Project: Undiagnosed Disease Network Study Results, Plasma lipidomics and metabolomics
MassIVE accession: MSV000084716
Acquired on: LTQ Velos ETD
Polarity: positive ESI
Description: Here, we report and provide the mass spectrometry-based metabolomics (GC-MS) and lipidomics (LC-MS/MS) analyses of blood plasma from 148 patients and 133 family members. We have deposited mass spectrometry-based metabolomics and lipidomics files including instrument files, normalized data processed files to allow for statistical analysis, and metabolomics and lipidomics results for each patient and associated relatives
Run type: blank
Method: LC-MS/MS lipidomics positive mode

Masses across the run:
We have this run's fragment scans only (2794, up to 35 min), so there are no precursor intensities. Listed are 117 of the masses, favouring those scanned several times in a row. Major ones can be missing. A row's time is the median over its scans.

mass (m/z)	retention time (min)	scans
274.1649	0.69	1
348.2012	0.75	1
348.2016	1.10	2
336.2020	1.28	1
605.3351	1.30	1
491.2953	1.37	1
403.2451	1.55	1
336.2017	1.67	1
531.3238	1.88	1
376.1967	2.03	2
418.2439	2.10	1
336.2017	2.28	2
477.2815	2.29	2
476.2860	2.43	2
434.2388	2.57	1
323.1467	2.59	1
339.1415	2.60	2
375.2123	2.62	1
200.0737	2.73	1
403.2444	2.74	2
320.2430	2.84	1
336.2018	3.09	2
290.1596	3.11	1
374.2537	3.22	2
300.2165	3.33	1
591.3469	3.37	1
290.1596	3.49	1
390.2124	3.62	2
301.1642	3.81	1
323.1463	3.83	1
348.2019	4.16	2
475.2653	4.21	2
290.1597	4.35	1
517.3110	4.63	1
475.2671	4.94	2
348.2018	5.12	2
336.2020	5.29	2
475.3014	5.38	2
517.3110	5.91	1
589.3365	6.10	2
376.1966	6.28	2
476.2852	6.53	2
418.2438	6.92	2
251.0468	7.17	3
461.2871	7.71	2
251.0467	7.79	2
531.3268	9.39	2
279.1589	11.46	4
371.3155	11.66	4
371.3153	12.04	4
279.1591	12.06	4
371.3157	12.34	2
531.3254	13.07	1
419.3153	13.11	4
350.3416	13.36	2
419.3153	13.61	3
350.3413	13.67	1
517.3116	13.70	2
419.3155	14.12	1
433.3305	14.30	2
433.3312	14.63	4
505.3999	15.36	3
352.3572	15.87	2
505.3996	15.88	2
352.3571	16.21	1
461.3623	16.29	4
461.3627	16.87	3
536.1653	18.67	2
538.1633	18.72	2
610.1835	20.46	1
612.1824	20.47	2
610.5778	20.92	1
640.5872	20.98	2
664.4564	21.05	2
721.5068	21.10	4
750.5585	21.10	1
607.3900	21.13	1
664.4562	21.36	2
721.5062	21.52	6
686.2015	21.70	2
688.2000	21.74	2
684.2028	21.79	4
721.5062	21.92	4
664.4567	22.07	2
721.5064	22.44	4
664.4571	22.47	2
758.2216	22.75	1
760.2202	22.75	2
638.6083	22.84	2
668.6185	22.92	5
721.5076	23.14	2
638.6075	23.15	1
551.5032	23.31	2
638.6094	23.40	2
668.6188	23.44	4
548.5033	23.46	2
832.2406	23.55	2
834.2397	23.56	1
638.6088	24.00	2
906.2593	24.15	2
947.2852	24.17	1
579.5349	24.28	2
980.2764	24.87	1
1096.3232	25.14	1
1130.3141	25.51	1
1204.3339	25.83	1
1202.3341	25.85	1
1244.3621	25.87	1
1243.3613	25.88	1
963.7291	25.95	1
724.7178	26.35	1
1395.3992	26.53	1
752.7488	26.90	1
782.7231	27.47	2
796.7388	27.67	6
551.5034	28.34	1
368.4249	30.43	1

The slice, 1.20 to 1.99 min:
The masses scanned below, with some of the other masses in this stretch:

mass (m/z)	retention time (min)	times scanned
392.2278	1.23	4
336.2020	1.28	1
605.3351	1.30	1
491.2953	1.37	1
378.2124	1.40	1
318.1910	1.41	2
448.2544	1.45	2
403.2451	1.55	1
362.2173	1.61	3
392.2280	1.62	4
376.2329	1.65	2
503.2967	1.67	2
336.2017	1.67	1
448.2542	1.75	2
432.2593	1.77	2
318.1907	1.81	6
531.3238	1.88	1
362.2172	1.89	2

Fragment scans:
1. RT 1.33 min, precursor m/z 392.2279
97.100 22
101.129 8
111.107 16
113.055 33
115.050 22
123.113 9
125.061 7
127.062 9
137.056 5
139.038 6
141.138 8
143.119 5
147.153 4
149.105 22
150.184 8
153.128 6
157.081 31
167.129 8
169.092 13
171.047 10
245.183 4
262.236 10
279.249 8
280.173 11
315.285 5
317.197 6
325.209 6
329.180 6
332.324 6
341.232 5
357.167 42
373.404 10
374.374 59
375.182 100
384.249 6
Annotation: Small ions: 167.129 C8H15N4+, 141.138 C8H17N2+, 115.050 C4H7N2O2+.

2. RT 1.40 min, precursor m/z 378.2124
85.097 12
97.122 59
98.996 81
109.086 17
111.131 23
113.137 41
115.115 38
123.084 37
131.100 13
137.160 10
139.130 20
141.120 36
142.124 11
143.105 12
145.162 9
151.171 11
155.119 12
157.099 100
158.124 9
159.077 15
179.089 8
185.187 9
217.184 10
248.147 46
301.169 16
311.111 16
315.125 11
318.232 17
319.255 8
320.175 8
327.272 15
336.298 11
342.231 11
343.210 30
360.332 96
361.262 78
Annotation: Tentative composition C17H32NO8+. A better scan would help confirm this. Some main peaks are unassigned, so the spectrum may be mixed.

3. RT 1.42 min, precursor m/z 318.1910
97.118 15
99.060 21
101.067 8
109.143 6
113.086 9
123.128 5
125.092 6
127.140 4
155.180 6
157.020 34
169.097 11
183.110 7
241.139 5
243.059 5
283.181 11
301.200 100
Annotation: Composition C15H28NO6+; not identified further. A better scan would help confirm this. Some main peaks are unassigned, so the spectrum may be mixed.

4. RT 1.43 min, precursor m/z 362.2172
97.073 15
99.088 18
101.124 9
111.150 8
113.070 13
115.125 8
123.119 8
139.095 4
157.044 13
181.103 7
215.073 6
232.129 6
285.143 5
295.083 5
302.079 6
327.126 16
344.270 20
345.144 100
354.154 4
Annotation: Composition C17H32NO7+; not identified further. A better scan would help confirm this. Some main peaks are unassigned, so the spectrum may be mixed.

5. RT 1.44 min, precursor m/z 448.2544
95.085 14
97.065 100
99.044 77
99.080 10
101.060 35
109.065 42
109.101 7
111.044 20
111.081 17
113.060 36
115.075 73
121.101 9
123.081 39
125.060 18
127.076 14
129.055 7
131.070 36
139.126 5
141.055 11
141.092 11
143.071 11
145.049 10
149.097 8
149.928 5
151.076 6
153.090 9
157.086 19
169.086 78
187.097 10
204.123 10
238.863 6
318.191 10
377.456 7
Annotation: Tentative composition C21H38NO9+. Estimated probability 0.59.
Peak formulas, by exact mass:
318.191 C15H28NO6+
204.123 C9H18NO4+
187.097 C9H15O4+
169.086 C9H13O3+
157.086 C8H13O3+
153.090 C9H13O2+
151.076 C9H11O2+
149.097 C10H13O+
145.049 C6H9O4+
143.071 C7H11O3+
141.092 C8H13O2+
141.055 C7H9O3+
131.070 C6H11O3+
129.055 C6H9O3+
127.076 C7H11O2+
125.060 C7H9O2+
123.081 C8H11O+
121.101 C9H13+
115.075 C6H11O2+
113.060 C6H9O2+
111.081 C7H11O+
111.044 C6H7O2+
109.101 C8H13+
109.065 C7H9O+
101.060 C5H9O2+
99.080 C6H11O+
99.044 C5H7O2+
97.065 C6H9O+
95.085 C7H11+

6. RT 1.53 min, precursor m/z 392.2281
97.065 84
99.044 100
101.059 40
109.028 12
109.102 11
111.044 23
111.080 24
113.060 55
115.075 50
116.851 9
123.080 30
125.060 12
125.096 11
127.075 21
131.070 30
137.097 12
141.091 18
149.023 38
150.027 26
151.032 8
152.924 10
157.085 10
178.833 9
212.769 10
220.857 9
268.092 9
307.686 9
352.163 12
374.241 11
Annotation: Tentative composition C18H34NO8+. Estimated probability 0.64.
Peak formulas, by exact mass:
157.085 C8H13O3+
149.023 C8H5O3+
141.091 C8H13O2+
137.097 C9H13O+
131.070 C6H11O3+
127.075 C7H11O2+
125.096 C8H13O+
125.060 C7H9O2+
123.080 C8H11O+
115.075 C6H11O2+
113.060 C6H9O2+
111.080 C7H11O+
111.044 C6H7O2+
109.102 C8H13+
109.028 C6H5O2+
101.059 C5H9O2+
99.044 C5H7O2+
97.065 C6H9O+

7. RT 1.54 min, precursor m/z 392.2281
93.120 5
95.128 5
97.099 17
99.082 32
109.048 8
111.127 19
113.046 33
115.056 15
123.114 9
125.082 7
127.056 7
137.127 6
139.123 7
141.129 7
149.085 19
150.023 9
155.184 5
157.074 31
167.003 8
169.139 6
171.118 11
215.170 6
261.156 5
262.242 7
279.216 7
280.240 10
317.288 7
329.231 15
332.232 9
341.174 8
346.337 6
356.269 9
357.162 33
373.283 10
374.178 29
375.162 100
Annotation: Small ions: 139.123 C8H15N2+, 125.082 C5H9N4+.

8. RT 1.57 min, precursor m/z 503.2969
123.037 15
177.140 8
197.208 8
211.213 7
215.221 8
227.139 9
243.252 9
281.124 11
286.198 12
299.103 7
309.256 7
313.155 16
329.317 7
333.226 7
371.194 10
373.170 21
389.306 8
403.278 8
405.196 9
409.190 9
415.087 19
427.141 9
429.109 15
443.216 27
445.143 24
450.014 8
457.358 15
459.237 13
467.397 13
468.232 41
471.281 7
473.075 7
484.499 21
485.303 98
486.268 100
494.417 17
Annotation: Tentative composition C27H44NaO7+. A better scan would help confirm this. Some main peaks are unassigned, so the spectrum may be mixed.

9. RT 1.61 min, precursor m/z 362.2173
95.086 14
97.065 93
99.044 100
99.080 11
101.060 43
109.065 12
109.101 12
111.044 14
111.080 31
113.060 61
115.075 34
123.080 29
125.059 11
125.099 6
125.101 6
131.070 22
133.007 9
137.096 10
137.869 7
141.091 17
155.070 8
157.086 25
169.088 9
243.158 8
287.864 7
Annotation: C17H32NO7+; most likely C17H28O7 as [M+NH4]+. No structure assigned. Estimated probability 0.79.
Peak formulas, by exact mass:
157.086 C8H13O3+
155.070 C8H11O3+
141.091 C8H13O2+
137.096 C9H13O+
131.070 C6H11O3+
125.059 C7H9O2+
123.080 C8H11O+
115.075 C6H11O2+
113.060 C6H9O2+
111.080 C7H11O+
111.044 C6H7O2+
109.101 C8H13+
109.065 C7H9O+
101.060 C5H9O2+
99.080 C6H11O+
99.044 C5H7O2+
97.065 C6H9O+
95.086 C7H11+

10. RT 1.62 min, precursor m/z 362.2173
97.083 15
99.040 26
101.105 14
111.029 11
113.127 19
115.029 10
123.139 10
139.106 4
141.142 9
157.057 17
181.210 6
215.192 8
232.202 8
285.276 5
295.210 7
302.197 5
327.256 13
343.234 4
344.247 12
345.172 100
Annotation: Composition C17H32NO7+; not identified further. A better scan would help confirm this. Some main peaks are unassigned, so the spectrum may be mixed.

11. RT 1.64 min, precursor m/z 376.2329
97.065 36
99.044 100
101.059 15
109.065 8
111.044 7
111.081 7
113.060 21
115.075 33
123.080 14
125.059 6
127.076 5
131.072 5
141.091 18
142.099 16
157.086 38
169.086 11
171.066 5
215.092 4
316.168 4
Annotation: Tentative composition C18H34NO7+. The call may need more than this one scan. Estimated probability 0.54.
Peak formulas, by exact mass:
215.092 C10H15O5+
171.066 C8H11O4+
169.086 C9H13O3+
157.086 C8H13O3+
141.091 C8H13O2+
127.076 C7H11O2+
125.059 C7H9O2+
123.080 C8H11O+
115.075 C6H11O2+
113.060 C6H9O2+
111.081 C7H11O+
111.044 C6H7O2+
109.065 C7H9O+
101.059 C5H9O2+
99.044 C5H7O2+
97.065 C6H9O+

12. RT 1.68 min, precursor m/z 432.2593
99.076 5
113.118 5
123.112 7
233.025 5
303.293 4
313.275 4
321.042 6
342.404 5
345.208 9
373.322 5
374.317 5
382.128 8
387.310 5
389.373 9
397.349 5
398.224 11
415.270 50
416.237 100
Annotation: Tentative composition C21H38NO8+. A better scan would help confirm this.

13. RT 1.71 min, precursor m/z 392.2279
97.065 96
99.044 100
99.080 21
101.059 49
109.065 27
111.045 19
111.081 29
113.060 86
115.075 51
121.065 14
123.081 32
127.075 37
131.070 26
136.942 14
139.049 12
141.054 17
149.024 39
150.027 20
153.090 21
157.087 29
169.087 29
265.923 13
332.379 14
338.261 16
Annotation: Tentative composition C18H34NO8+. Estimated probability 0.64.
Peak formulas, by exact mass:
169.087 C9H13O3+
149.024 C8H5O3+
141.054 C7H9O3+
131.070 C6H11O3+
127.075 C7H11O2+
123.081 C8H11O+
121.065 C8H9O+
115.075 C6H11O2+
113.060 C6H9O2+
111.081 C7H11O+
111.045 C6H7O2+
109.065 C7H9O+
101.059 C5H9O2+
99.080 C6H11O+
99.044 C5H7O2+
97.065 C6H9O+

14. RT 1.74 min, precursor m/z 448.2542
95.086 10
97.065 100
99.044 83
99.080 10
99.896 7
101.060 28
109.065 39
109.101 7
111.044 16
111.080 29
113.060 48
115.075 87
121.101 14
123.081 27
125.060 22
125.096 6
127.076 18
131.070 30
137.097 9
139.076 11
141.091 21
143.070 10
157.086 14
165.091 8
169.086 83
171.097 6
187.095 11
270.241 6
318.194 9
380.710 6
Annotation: Tentative composition C21H38NO9+. Estimated probability 0.59.
Peak formulas, by exact mass:
169.086 C9H13O3+
165.091 C10H13O2+
157.086 C8H13O3+
143.070 C7H11O3+
141.091 C8H13O2+
139.076 C8H11O2+
137.097 C9H13O+
131.070 C6H11O3+
127.076 C7H11O2+
125.096 C8H13O+
125.060 C7H9O2+
123.081 C8H11O+
121.101 C9H13+
115.075 C6H11O2+
113.060 C6H9O2+
111.080 C7H11O+
111.044 C6H7O2+
109.101 C8H13+
109.065 C7H9O+
101.060 C5H9O2+
99.080 C6H11O+
99.044 C5H7O2+
97.065 C6H9O+
95.086 C7H11+

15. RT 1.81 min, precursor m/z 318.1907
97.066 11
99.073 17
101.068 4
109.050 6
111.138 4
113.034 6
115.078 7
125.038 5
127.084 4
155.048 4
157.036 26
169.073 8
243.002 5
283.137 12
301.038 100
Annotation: Composition C15H28NO6+; not identified further. A better scan would help confirm this. Some main peaks are unassigned, so the spectrum may be mixed.

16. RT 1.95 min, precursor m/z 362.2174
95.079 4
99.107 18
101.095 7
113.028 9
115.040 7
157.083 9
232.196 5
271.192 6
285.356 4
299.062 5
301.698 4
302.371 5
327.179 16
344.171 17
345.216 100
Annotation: Composition C17H32NO7+; not identified further. A better scan would help confirm this. Estimated probability 0.95.
Peak formulas, by exact mass:
101.095 C6H13O+

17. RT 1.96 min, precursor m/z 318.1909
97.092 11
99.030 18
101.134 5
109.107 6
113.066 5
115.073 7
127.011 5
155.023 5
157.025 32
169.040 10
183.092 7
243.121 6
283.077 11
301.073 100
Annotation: Composition C15H28NO6+; not identified further. A better scan would help confirm this. Some main peaks are unassigned, so the spectrum may be mixed.

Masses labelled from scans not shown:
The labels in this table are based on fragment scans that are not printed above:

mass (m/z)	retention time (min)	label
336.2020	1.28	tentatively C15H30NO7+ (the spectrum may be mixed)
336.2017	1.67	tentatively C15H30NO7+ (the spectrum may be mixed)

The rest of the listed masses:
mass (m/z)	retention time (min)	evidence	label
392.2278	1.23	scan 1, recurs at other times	unassigned (perhaps background, or a peak's tail)
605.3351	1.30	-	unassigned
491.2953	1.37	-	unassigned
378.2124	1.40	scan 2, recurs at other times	tentatively C17H32NO8+ (the spectrum may be mixed) (perhaps background, or a peak's tail)
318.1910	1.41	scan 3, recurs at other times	probably C15H28NO6+ (the spectrum may be mixed) (perhaps background, or a peak's tail)
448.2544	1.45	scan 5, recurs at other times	tentatively C21H38NO9+ (perhaps background, or a peak's tail)
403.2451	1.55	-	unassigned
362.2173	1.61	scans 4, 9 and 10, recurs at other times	probably C17H28O7 [M+NH4]+ (perhaps background, or a peak's tail)
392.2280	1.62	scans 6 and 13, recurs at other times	tentatively C18H34NO8+ (perhaps background, or a peak's tail)
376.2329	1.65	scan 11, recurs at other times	tentatively C18H34NO7+ (perhaps background, or a peak's tail)
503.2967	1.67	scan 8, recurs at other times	tentatively C27H44NaO7+ (the spectrum may be mixed) (perhaps background, or a peak's tail)
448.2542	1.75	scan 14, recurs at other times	tentatively C21H38NO9+ (perhaps background, or a peak's tail)
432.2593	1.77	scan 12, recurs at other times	tentatively C21H38NO8+ (perhaps background, or a peak's tail)
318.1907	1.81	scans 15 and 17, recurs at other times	probably C15H28NO6+ (the spectrum may be mixed) (perhaps background, or a peak's tail)
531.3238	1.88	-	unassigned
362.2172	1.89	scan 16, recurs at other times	probably C17H32NO7+ (perhaps background, or a peak's tail)